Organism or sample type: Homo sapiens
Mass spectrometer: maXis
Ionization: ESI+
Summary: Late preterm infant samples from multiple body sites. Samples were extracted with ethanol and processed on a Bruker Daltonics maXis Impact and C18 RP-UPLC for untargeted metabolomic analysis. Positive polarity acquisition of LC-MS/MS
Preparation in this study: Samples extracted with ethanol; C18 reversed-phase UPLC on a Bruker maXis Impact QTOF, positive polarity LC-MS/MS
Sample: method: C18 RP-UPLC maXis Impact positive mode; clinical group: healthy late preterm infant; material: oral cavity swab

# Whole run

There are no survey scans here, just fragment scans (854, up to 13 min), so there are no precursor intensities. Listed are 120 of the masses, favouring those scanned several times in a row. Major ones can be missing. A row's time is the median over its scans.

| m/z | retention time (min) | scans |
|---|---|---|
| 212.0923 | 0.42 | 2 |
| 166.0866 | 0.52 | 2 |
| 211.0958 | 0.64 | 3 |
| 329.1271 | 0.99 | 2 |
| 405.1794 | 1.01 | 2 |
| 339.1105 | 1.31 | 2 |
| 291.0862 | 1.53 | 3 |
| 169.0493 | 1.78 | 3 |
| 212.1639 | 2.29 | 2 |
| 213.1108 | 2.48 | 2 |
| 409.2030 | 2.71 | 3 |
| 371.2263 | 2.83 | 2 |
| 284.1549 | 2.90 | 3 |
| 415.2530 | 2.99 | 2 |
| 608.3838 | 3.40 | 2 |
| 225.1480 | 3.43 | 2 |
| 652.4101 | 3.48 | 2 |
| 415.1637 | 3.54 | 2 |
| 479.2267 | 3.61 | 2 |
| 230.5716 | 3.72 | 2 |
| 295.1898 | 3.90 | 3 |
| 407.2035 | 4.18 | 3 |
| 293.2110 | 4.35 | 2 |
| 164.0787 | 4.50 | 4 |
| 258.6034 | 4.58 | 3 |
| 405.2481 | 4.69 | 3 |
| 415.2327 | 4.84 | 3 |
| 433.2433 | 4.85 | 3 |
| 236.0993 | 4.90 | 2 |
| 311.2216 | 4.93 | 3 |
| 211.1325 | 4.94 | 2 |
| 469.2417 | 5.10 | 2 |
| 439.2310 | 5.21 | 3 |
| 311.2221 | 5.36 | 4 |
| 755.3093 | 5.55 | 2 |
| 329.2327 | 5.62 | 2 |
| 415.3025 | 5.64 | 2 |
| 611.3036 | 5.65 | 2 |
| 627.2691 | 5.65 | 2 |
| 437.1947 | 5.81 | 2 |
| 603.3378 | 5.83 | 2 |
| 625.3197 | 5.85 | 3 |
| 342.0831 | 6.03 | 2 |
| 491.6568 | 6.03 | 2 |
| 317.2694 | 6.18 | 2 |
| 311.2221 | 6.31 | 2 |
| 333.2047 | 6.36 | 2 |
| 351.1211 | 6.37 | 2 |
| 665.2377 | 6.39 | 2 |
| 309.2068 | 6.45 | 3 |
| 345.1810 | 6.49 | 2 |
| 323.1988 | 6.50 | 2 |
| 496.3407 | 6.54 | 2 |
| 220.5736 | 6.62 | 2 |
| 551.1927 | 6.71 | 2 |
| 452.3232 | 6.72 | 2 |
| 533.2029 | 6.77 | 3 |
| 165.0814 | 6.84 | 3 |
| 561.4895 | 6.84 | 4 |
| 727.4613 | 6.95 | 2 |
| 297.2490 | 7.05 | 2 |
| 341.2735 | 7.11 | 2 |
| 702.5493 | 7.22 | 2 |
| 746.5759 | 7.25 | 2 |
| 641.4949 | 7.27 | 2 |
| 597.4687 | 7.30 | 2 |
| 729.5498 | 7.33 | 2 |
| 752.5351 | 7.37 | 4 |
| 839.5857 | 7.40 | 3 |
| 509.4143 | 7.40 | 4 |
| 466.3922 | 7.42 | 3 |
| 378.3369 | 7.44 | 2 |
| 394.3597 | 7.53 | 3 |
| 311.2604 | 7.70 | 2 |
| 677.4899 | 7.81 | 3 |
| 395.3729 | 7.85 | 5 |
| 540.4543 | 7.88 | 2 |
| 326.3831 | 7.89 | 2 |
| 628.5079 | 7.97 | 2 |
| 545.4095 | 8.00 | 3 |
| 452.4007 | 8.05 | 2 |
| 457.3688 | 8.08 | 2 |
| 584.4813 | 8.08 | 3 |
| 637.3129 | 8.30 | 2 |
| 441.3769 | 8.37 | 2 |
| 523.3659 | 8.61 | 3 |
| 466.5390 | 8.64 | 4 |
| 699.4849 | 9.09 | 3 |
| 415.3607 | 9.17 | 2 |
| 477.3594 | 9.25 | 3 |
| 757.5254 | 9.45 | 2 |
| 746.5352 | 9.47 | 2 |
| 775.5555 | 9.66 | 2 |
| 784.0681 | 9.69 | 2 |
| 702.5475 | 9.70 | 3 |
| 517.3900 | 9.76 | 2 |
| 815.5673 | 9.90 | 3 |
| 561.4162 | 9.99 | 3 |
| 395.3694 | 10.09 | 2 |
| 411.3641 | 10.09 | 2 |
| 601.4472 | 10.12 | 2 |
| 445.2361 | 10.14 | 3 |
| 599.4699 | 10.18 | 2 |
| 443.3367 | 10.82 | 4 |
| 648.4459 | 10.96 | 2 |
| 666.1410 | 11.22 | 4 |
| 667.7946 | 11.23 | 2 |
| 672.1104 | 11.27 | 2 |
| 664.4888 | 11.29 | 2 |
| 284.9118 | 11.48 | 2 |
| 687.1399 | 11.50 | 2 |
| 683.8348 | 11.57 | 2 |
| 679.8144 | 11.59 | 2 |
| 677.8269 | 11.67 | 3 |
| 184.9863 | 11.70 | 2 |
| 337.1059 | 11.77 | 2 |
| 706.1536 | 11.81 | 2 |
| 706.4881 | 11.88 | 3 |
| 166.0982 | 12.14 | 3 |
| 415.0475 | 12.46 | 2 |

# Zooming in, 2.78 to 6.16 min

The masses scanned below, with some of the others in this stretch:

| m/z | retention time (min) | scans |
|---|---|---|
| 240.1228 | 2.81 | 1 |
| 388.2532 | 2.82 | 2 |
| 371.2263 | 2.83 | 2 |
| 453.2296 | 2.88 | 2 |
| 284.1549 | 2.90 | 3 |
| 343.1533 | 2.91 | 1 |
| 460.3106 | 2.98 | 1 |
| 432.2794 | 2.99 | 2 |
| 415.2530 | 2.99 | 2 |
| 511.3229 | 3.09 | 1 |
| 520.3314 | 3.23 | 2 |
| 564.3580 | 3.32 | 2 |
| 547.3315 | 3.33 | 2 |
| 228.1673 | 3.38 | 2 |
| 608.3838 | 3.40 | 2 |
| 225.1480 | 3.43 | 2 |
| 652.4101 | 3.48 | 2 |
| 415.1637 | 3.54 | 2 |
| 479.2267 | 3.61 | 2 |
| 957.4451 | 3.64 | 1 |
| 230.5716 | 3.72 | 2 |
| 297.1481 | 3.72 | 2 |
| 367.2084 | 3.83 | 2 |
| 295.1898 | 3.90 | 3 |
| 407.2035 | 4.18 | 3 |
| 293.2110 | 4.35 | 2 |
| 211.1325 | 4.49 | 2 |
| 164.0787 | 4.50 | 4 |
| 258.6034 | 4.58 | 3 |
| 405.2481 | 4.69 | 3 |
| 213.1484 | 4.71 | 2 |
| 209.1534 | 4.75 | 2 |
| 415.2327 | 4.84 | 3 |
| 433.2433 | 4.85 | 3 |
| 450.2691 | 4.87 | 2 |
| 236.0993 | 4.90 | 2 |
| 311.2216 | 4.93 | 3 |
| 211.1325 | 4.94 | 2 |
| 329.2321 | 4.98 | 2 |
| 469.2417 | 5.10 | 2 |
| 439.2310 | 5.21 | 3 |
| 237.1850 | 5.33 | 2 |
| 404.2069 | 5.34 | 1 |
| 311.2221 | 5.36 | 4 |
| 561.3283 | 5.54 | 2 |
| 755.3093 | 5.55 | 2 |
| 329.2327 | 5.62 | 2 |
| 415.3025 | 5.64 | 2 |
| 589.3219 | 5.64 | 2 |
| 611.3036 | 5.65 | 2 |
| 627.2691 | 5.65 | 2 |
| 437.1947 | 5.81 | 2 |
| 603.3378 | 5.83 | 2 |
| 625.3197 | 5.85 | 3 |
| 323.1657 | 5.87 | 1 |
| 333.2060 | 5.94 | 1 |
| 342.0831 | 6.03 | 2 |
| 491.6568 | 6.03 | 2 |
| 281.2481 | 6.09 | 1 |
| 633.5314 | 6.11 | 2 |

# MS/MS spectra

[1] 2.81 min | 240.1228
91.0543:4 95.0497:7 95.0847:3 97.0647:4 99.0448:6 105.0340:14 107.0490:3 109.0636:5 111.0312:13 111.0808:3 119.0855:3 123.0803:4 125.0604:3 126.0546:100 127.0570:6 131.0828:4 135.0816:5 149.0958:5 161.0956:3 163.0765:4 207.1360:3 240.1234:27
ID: Ion C12H18NO4+, likely [M+H]+ of C12H17NO4; structure open.
Peak assignments:
  240.1234 C12H18NO4+ precursor
  149.0958 C10H13O+ loss of C2H5NO3
  135.0816 C9H11O+
  126.0546 C6H8NO2+
  109.0636 C7H9O+
  105.0340 C7H5O+
  99.0448 C5H7O2+
  97.0647 C6H9O+
  95.0497 C6H7O+

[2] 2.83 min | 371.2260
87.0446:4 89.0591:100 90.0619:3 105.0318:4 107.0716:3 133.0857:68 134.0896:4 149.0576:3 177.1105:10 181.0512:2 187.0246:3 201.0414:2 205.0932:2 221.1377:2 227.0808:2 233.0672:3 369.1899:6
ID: Best structure, with high confidence: Octaethylene glycol, OCCOCCOCCOCCOCCOCCOCCOCCO (C16H34O9, [M+H]+). Likely class: Organooxygen compounds.
Chance of each structure for C16H34O9 [M+H]+:
  Octaethylene glycol, OCCOCCOCCOCCOCCOCCOCCOCCO, p=0.91
  none of these, p=0.09
Peak assignments:
  177.1105 C8H17O4+ from *CCOCCOCCOCCO
  133.0857 C6H13O3+ from *CCOCCOCCO
  105.0318 C7H5O+
  89.0591 C4H9O2+ from *CCOCCO
  87.0446 C4H7O2+

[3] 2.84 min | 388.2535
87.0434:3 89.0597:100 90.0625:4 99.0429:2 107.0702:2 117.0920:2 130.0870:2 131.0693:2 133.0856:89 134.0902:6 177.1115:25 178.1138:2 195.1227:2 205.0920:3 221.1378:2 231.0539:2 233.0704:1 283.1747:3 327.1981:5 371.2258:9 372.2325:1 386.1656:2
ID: Elutes with scan 2, and the two masses fit one molecule, C16H34O9, as [M+H]+ there and [M+NH4]+ here. Likely Octaethylene glycol, OCCOCCOCCOCCOCCOCCOCCOCCO (C16H34O9, [M+NH4]+). Likely class: Organooxygen compounds.
Chance of each structure for C16H34O9 [M+NH4]+:
  Octaethylene glycol, OCCOCCOCCOCCOCCOCCOCCOCCO, p=0.88
  none of these, p=0.12
Peak assignments:
  371.2258 C16H35O9+ loss of NH3
  327.1981 C14H31O8+ from *OCCOCCOCCOCCOCCOCCOCCO
  177.1115 C8H17O4+ from *CCOCCOCCOCCO
  133.0856 C6H13O3+ from *CCOCCOCCO
  89.0597 C4H9O2+ from *CCOCCO

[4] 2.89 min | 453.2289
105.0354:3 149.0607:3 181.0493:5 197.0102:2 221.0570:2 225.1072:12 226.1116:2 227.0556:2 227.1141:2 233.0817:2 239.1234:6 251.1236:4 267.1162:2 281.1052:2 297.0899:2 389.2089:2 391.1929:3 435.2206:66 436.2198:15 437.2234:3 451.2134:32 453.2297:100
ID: Ion C19H34N4NaO7+, likely [M+Na]+ of C19H34N4O7; structure open. This ion alone may not settle the call.
Peak assignments:
  453.2297 C19H34N4NaO7+ precursor
  435.2206 C19H32N4NaO6+ loss of H2O
  391.1929 C17H28N4NaO5+ loss of C2H6O2
  225.1072 C7H17N2O6+
  149.0607 C9H9O2+
  105.0354 C7H5O+

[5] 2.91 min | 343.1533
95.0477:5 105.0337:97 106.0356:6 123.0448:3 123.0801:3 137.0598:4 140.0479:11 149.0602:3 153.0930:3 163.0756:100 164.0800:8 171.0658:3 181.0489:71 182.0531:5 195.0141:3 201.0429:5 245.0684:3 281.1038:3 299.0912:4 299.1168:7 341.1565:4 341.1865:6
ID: Tentatively Di(propylene glycol) dibenzoate, CC(COCC(C)OC(=O)c1ccccc1)OC(=O)c1ccccc1 or a related isomer (C20H22O5, [M+H]+). This scan alone may not settle the call.
Chance of each structure for C20H22O5 [M+H]+:
  Di(propylene glycol) dibenzoate, CC(COCC(C)OC(=O)c1ccccc1)OC(=O)c1ccccc1, p=0.28
  2-(2-benzoyloxypropoxy)propyl benzoate, CC(COC(=O)c1ccccc1)OCC(C)OC(=O)c1ccccc1, p=0.17
  3-(3-benzoyloxypropoxy)propyl benzoate, O=C(OCCCOCCCOC(=O)c1ccccc1)c1ccccc1, p=0.09
  none of these, p=0.46
Peak assignments:
  181.0489 C9H9O4+
  163.0756 C10H11O2+
  137.0598 C8H9O2+
  105.0337 C7H5O+
  95.0477 C6H7O+

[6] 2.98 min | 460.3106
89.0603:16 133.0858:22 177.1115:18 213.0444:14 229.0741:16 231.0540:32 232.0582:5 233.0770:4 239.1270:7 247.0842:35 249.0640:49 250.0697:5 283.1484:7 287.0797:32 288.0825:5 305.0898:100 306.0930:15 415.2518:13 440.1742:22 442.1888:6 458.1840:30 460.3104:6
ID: Best ion formula, uncertain: C20H46NO10+. This scan alone may not settle the call. Much of the strong signal is not assigned to this ion.

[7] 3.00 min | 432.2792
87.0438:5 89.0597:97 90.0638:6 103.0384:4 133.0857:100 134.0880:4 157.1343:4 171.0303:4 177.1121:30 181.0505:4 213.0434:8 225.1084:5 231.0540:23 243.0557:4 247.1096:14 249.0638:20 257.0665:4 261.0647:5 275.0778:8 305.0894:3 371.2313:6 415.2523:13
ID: Likely Nonaethylene glycol, OCCOCCOCCOCCOCCOCCOCCOCCOCCO (C18H38O10, [M+NH4]+). Likely class: Organooxygen compounds.
Chance of each structure for C18H38O10 [M+NH4]+:
  Nonaethylene glycol, OCCOCCOCCOCCOCCOCCOCCOCCOCCO, p=0.82
  none of these, p=0.18
Peak assignments:
  415.2523 C18H39O10+ loss of NH3
  371.2313 C16H35O9+ from *OCCOCCOCCOCCOCCOCCOCCOCCO
  177.1121 C8H17O4+ from *CCOCCOCCOCCO
  133.0857 C6H13O3+ from *CCOCCOCCO
  89.0597 C4H9O2+ from *CCOCCO
  87.0438 C4H7O2+

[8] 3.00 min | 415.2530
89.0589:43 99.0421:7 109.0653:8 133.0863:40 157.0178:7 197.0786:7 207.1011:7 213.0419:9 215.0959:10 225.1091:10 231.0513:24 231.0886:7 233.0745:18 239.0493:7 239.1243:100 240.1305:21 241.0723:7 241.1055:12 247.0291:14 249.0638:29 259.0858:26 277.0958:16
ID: Appears at about the same time as scan 7, and together they fit one molecule, C18H38O10, as [M+NH4]+ there and [M+H]+ here. So this ion is probably C18H39O10+.

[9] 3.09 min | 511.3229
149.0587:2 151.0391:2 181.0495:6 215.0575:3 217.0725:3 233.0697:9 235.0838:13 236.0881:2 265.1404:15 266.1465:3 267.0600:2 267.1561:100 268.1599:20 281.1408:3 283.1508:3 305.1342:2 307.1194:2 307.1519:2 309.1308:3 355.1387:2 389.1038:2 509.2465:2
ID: The ion is C26H48NaO8+. This scan alone may not settle the call.
Peak assignments:
  267.1561 C13H24NaO4+
  265.1404 C13H22NaO4+
  235.0838 C9H15O7+

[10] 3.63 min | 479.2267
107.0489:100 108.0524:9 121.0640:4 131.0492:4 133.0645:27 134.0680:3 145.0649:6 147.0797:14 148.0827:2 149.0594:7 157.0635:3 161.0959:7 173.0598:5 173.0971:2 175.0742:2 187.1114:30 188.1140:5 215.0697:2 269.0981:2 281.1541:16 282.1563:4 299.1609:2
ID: Tentatively OCC1OC(OC(CCc2ccc(O)cc2)CC(O)CCc2ccc(O)cc2)C(O)C(O)C1O or a related isomer (C25H34O9, [M+H]+).
Peak assignments:
  281.1541 C19H21O2+
  187.1114 C13H15O+
  173.0598 C11H9O2+
  161.0959 C11H13O+
  149.0594 C9H9O2+
  147.0797 C10H11O+
  145.0649 C10H9O+
  133.0645 C9H9O+
  121.0640 C8H9O+
  107.0489 C7H7O+

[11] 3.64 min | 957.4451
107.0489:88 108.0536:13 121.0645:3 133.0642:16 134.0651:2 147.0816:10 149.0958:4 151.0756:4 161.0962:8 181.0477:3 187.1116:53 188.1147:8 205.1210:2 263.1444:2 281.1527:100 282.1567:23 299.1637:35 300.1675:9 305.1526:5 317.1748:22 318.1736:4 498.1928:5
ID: Elutes with scan 10, and the two masses fit one molecule, C25H34O9, as [M+H]+ there and [2M+H]+ here. That would make the ion C50H69O18+.
Peak assignments:
  317.1748 C19H25O4+
  305.1526 C21H21O2+
  299.1637 C19H23O3+
  281.1527 C19H21O2+
  187.1116 C13H15O+
  161.0962 C11H13O+
  149.0958 C10H13O+
  147.0816 C10H11O+
  133.0642 C9H9O+
  107.0489 C7H7O+

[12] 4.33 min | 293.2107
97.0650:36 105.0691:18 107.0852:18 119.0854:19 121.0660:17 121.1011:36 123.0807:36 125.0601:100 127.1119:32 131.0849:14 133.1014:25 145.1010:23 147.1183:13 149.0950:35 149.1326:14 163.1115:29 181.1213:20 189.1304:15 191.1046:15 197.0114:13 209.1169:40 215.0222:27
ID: Best ion formula, uncertain: C18H29O3+.
Peak assignments:
  209.1169 C12H17O3+ loss of C6H12
  191.1046 C12H15O2+
  181.1213 C11H17O2+
  163.1115 C11H15O+
  149.1326 C11H17+
  149.0950 C10H13O+
  147.1183 C11H15+
  145.1010 C11H13+
  133.1014 C10H13+
  131.0849 C10H11+
  127.1119 C8H15O+
  125.0601 C7H9O2+
  123.0807 C8H11O+
  121.1011 C9H13+
  121.0660 C8H9O+
  119.0854 C9H11+
  107.0852 C8H11+
  105.0691 C8H9+
  97.0650 C6H9O+

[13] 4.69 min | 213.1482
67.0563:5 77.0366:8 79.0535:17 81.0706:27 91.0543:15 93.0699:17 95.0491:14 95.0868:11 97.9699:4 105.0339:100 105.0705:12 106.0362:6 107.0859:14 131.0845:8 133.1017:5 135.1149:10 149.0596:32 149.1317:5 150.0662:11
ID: The ion is C12H21O3+.
Peak assignments:
  149.1317 C11H17+ loss of CH2O2 + H2O
  133.1017 C10H13+
  131.0845 C10H11+
  107.0859 C8H11+
  105.0705 C8H9+
  105.0339 C7H5O+
  95.0868 C7H11+
  95.0491 C6H7O+
  93.0699 C7H9+
  91.0543 C7H7+
  81.0706 C6H9+
  79.0535 C6H7+

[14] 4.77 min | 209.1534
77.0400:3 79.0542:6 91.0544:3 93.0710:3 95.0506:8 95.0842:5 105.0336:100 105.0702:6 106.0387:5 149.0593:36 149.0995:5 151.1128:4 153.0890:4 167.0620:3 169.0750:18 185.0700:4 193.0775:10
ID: The ion is C13H21O2+.
Peak assignments:
  151.1128 C10H15O+ loss of C3H6O
  105.0702 C8H9+
  105.0336 C7H5O+
  95.0842 C7H11+
  95.0506 C6H7O+
  79.0542 C6H7+

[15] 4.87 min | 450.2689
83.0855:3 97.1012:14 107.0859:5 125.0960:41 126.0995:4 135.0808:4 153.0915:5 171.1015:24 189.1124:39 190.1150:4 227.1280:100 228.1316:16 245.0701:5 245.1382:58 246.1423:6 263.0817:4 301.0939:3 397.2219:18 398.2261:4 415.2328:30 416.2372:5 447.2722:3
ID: Best ion formula, uncertain: C21H40NO9+.
Peak assignments:
  415.2328 C21H35O8+ loss of H2O + NH3
  397.2219 C21H33O7+ loss of 2 H2O + NH3
  245.1382 C12H21O5+
  227.1280 C12H19O4+
  189.1124 C9H17O4+
  171.1015 C9H15O3+
  153.0915 C9H13O2+
  135.0808 C9H11O+
  125.0960 C8H13O+
  107.0859 C8H11+
  97.1012 C7H13+

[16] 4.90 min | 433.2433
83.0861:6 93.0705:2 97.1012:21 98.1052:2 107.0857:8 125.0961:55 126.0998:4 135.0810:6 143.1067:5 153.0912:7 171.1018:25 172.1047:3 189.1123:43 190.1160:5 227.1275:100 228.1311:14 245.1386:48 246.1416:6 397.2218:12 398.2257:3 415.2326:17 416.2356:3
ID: Best ion formula, uncertain: C21H37O9+.
Peak assignments:
  415.2326 C21H35O8+ loss of H2O
  397.2218 C21H33O7+ loss of 2 H2O
  245.1386 C12H21O5+
  227.1275 C12H19O4+
  189.1123 C9H17O4+
  171.1018 C9H15O3+
  153.0912 C9H13O2+
  143.1067 C8H15O2+
  135.0810 C9H11O+
  125.0961 C8H13O+
  107.0857 C8H11+
  97.1012 C7H13+
  83.0861 C6H11+

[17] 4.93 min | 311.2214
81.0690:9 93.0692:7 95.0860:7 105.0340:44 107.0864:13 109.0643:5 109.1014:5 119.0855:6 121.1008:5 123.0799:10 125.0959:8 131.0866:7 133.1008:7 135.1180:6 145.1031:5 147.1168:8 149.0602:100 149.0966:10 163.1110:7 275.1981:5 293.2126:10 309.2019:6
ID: The ion is C18H31O4+.
Peak assignments:
  293.2126 C18H29O3+ loss of H2O
  275.1981 C18H27O2+ loss of 2 H2O
  163.1110 C11H15O+
  149.0966 C10H13O+
  149.0602 C9H9O2+
  147.1168 C11H15+
  145.1031 C11H13+
  135.1180 C10H15+
  133.1008 C10H13+
  131.0866 C10H11+
  125.0959 C8H13O+
  123.0799 C8H11O+
  121.1008 C9H13+
  119.0855 C9H11+
  109.1014 C8H13+
  109.0643 C7H9O+
  107.0864 C8H11+
  105.0340 C7H5O+
  95.0860 C7H11+
  93.0692 C7H9+
  81.0690 C6H9+

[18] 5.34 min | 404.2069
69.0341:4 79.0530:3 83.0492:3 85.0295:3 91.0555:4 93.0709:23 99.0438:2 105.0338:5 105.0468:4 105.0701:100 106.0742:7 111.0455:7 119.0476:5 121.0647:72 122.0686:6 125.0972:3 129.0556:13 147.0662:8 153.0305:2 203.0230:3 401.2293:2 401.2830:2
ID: Ion C22H30NO6+, likely [M+NH4]+ of C22H26O6; structure open.
Chance of each structure for C22H26O6 [M+NH4]+:
  Cc1ccc(C2OC3COC(c4ccc(C)cc4)OC3C(C(O)CO)O2)cc1, p=0.47
  Cc1ccc(C2OCC(C(O)C(O)C3COC(c4ccc(C)cc4)O3)O2)cc1, p=0.09
  Cc1ccccc1C1OC2COC(c3ccccc3C)OC2C(C(O)CO)O1, p=0.04
  Cc1ccc(C2OCC(C3OC(c4ccc(C)cc4)OC3C(O)CO)O2)cc1, p=0.03
  none of these, p=0.37
Peak assignments:
  147.0662 C6H11O4+
  129.0556 C6H9O3+
  121.0647 C8H9O+
  119.0476 C8H7O+
  111.0455 C6H7O2+
  105.0701 C8H9+
  105.0338 C7H5O+
  93.0709 C7H9+
  91.0555 C7H7+
  69.0341 C4H5O+

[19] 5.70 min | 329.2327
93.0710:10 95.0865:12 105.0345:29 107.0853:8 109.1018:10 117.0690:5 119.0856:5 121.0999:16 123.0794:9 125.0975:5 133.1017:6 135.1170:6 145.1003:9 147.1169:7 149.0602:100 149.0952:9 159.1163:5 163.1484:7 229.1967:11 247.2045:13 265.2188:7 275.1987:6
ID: The ion is C18H33O5+. This ion alone may not settle the call.
Peak assignments:
  275.1987 C18H27O2+ loss of 3 H2O
  265.2188 C17H29O2+ loss of CH2O2 + H2O
  247.2045 C17H27O+
  229.1967 C17H25+
  163.1484 C12H19+
  159.1163 C12H15+
  149.0952 C10H13O+
  149.0602 C9H9O2+
  147.1169 C11H15+
  145.1003 C11H13+
  135.1170 C10H15+
  133.1017 C10H13+
  125.0975 C8H13O+
  123.0794 C8H11O+
  121.0999 C9H13+
  119.0856 C9H11+
  117.0690 C9H9+
  109.1018 C8H13+
  107.0853 C8H11+
  105.0345 C7H5O+
  95.0865 C7H11+
  93.0710 C7H9+

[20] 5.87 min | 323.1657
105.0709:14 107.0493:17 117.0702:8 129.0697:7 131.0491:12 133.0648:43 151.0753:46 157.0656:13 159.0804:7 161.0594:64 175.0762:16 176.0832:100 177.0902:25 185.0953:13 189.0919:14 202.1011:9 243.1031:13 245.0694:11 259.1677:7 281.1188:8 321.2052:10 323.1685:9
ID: The ion is C21H23O3+.
Peak assignments:
  323.1685 C21H23O3+ precursor
  281.1188 C18H17O3+ loss of C3H6
  243.1031 C15H15O3+ loss of C6H8
  189.0919 C12H13O2+
  185.0953 C13H13O+
  177.0902 C11H13O2+
  175.0762 C11H11O2+
  161.0594 C10H9O2+
  159.0804 C11H11O+
  157.0656 C11H9O+
  151.0753 C9H11O2+
  133.0648 C9H9O+
  131.0491 C9H7O+
  129.0697 C10H9+
  117.0702 C9H9+
  107.0493 C7H7O+
  105.0709 C8H9+

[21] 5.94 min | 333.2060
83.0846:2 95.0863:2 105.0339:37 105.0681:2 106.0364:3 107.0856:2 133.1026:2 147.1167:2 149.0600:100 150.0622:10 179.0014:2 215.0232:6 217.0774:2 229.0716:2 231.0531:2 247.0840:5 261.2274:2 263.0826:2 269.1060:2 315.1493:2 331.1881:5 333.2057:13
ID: The ion is C18H30NaO4+. This ion alone may not settle the call.
Peak assignments:
  333.2057 C18H30NaO4+ precursor
  149.0600 C9H9O2+
  105.0339 C7H5O+

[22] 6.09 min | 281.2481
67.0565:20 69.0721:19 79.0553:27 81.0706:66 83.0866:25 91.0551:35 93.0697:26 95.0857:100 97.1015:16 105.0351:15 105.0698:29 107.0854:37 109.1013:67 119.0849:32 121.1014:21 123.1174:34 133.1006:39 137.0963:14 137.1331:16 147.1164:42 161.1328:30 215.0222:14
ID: The ion is C18H33O2+. Likely class: Fatty Acyls.
Peak assignments:
  147.1164 C11H15+
  137.1331 C10H17+
  137.0963 C9H13O+
  133.1006 C10H13+
  123.1174 C9H15+
  121.1014 C9H13+
  119.0849 C9H11+
  109.1013 C8H13+
  107.0854 C8H11+
  105.0698 C8H9+
  97.1015 C7H13+
  95.0857 C7H11+
  93.0697 C7H9+
  91.0551 C7H7+
  83.0866 C6H11+
  81.0706 C6H9+
  79.0553 C6H7+

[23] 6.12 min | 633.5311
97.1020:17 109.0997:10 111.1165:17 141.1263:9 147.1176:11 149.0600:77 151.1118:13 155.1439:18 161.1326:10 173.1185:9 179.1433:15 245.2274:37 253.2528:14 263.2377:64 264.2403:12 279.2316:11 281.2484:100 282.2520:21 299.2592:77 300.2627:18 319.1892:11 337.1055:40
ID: The ion is C36H73O8+. Likely class: Fatty Acyls.
Peak assignments:
  299.2592 C18H35O3+
  281.2484 C18H33O2+
  279.2316 C18H31O2+
  263.2377 C18H31O+
  253.2528 C17H33O+
  245.2274 C18H29+
  179.1433 C12H19O+
  173.1185 C9H17O3+
  161.1326 C12H17+
  155.1439 C10H19O+
  151.1118 C10H15O+
  149.0600 C9H9O2+
  147.1176 C11H15+
  141.1263 C9H17O+
  111.1165 C8H15+
  109.0997 C8H13+
  97.1020 C7H13+

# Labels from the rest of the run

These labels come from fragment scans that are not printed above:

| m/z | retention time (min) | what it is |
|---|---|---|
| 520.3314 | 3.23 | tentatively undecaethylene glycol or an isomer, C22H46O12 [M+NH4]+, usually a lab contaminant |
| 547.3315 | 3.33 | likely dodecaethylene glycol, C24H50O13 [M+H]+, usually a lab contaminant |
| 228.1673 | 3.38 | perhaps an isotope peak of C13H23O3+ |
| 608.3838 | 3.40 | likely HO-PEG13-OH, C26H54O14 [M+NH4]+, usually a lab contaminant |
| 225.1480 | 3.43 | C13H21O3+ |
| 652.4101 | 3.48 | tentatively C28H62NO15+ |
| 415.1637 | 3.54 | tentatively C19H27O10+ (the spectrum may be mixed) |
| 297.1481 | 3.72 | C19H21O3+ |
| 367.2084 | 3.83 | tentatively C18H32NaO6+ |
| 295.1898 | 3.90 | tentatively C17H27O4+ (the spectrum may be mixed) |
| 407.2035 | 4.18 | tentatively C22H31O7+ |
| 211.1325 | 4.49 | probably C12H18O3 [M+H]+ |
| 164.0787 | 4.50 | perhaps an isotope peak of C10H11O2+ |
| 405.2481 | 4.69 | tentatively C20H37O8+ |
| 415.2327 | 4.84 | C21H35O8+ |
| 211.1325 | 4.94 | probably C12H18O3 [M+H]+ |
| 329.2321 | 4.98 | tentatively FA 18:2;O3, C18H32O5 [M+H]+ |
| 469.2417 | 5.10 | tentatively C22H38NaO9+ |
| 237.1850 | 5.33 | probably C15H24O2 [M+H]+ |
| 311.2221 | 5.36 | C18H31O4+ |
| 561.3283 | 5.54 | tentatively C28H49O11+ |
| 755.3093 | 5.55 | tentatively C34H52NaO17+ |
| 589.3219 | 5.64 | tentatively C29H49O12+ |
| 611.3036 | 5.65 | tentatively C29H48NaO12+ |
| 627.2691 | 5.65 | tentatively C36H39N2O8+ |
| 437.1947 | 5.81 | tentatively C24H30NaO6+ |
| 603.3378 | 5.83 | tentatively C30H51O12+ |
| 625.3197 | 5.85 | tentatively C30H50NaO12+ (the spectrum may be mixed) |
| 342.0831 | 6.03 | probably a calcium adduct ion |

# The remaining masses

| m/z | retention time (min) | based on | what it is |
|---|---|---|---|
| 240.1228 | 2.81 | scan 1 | probably C12H17NO4 [M+H]+ |
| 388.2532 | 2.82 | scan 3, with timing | probably [M+NH4]+ of the molecule that gives 371.2263 (Octaethylene glycol), usually a lab contaminant |
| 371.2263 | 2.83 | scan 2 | Octaethylene glycol, C16H34O9 [M+H]+, usually a lab contaminant |
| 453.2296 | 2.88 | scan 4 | probably C19H34N4O7 [M+Na]+ |
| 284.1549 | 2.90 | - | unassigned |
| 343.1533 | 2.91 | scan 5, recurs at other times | tentatively Di(propylene glycol) dibenzoate or an isomer, C20H22O5 [M+H]+, usually a lab contaminant (perhaps background, or a peak's tail) |
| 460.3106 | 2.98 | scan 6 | tentatively C20H46NO10+ (the spectrum may be mixed) |
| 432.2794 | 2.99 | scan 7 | likely Nonaethylene glycol, C18H38O10 [M+NH4]+, usually a lab contaminant |
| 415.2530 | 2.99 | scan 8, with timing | probably [M+H]+ of the molecule that gives 432.2794 (likely Nonaethylene glycol), usually a lab contaminant |
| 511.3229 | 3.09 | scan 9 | probably C26H48NaO8+ |
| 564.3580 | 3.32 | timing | probably [M+NH4]+ of the molecule that gives 547.3315 (likely dodecaethylene glycol), usually a lab contaminant |
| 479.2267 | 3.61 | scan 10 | tentatively OCC1OC(OC(CCc2ccc(O)cc2)CC(O)CCc2ccc(O)cc2)C(O)C(O)C1O or an isomer, C25H34O9 [M+H]+ |
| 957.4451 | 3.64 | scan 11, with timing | probably [2M+H]+ of the molecule that gives 479.2267 (C25H34O9) |
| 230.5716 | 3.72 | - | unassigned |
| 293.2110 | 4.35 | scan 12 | tentatively C18H29O3+ |
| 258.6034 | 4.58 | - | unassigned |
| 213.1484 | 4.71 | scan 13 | C12H21O3+ |
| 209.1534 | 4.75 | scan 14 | C13H21O2+ |
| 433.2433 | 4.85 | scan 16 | tentatively C21H37O9+ |
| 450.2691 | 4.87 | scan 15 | tentatively C21H40NO9+ |
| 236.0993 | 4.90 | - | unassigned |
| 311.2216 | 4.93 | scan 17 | C18H31O4+ |
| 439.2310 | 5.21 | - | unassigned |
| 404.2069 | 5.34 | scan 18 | probably C22H26O6 [M+NH4]+ |
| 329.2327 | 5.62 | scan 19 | probably C18H33O5+ |
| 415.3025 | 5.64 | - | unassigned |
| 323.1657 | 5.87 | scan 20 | C21H23O3+ |
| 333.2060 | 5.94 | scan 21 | probably C18H30NaO4+ |
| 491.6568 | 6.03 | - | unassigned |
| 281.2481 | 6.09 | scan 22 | C18H33O2+ |
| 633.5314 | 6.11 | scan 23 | C36H73O8+ |

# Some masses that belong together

- At 2.83 min, 2 masses probably come from one molecule, Octaethylene glycol (C16H34O9), usually a lab contaminant: 371.2263 [M+H]+ and 388.2532 [M+NH4]+.
- At 2.99 min, 2 masses probably come from one molecule, likely Nonaethylene glycol (C18H38O10), usually a lab contaminant: 432.2794 [M+NH4]+ and 415.2530 [M+H]+.
- At 3.33 min, 2 masses probably come from one molecule, likely dodecaethylene glycol (C24H50O13), usually a lab contaminant: 547.3315 [M+H]+ and 564.3580 [M+NH4]+.
- At 3.61 min, 2 masses probably come from one molecule, tentatively OCC1OC(OC(CCc2ccc(O)cc2)CC(O)CCc2ccc(O)cc2)C(O)C(O)C1O or an isomer (C25H34O9): 479.2267 [M+H]+ and 957.4451 [2M+H]+.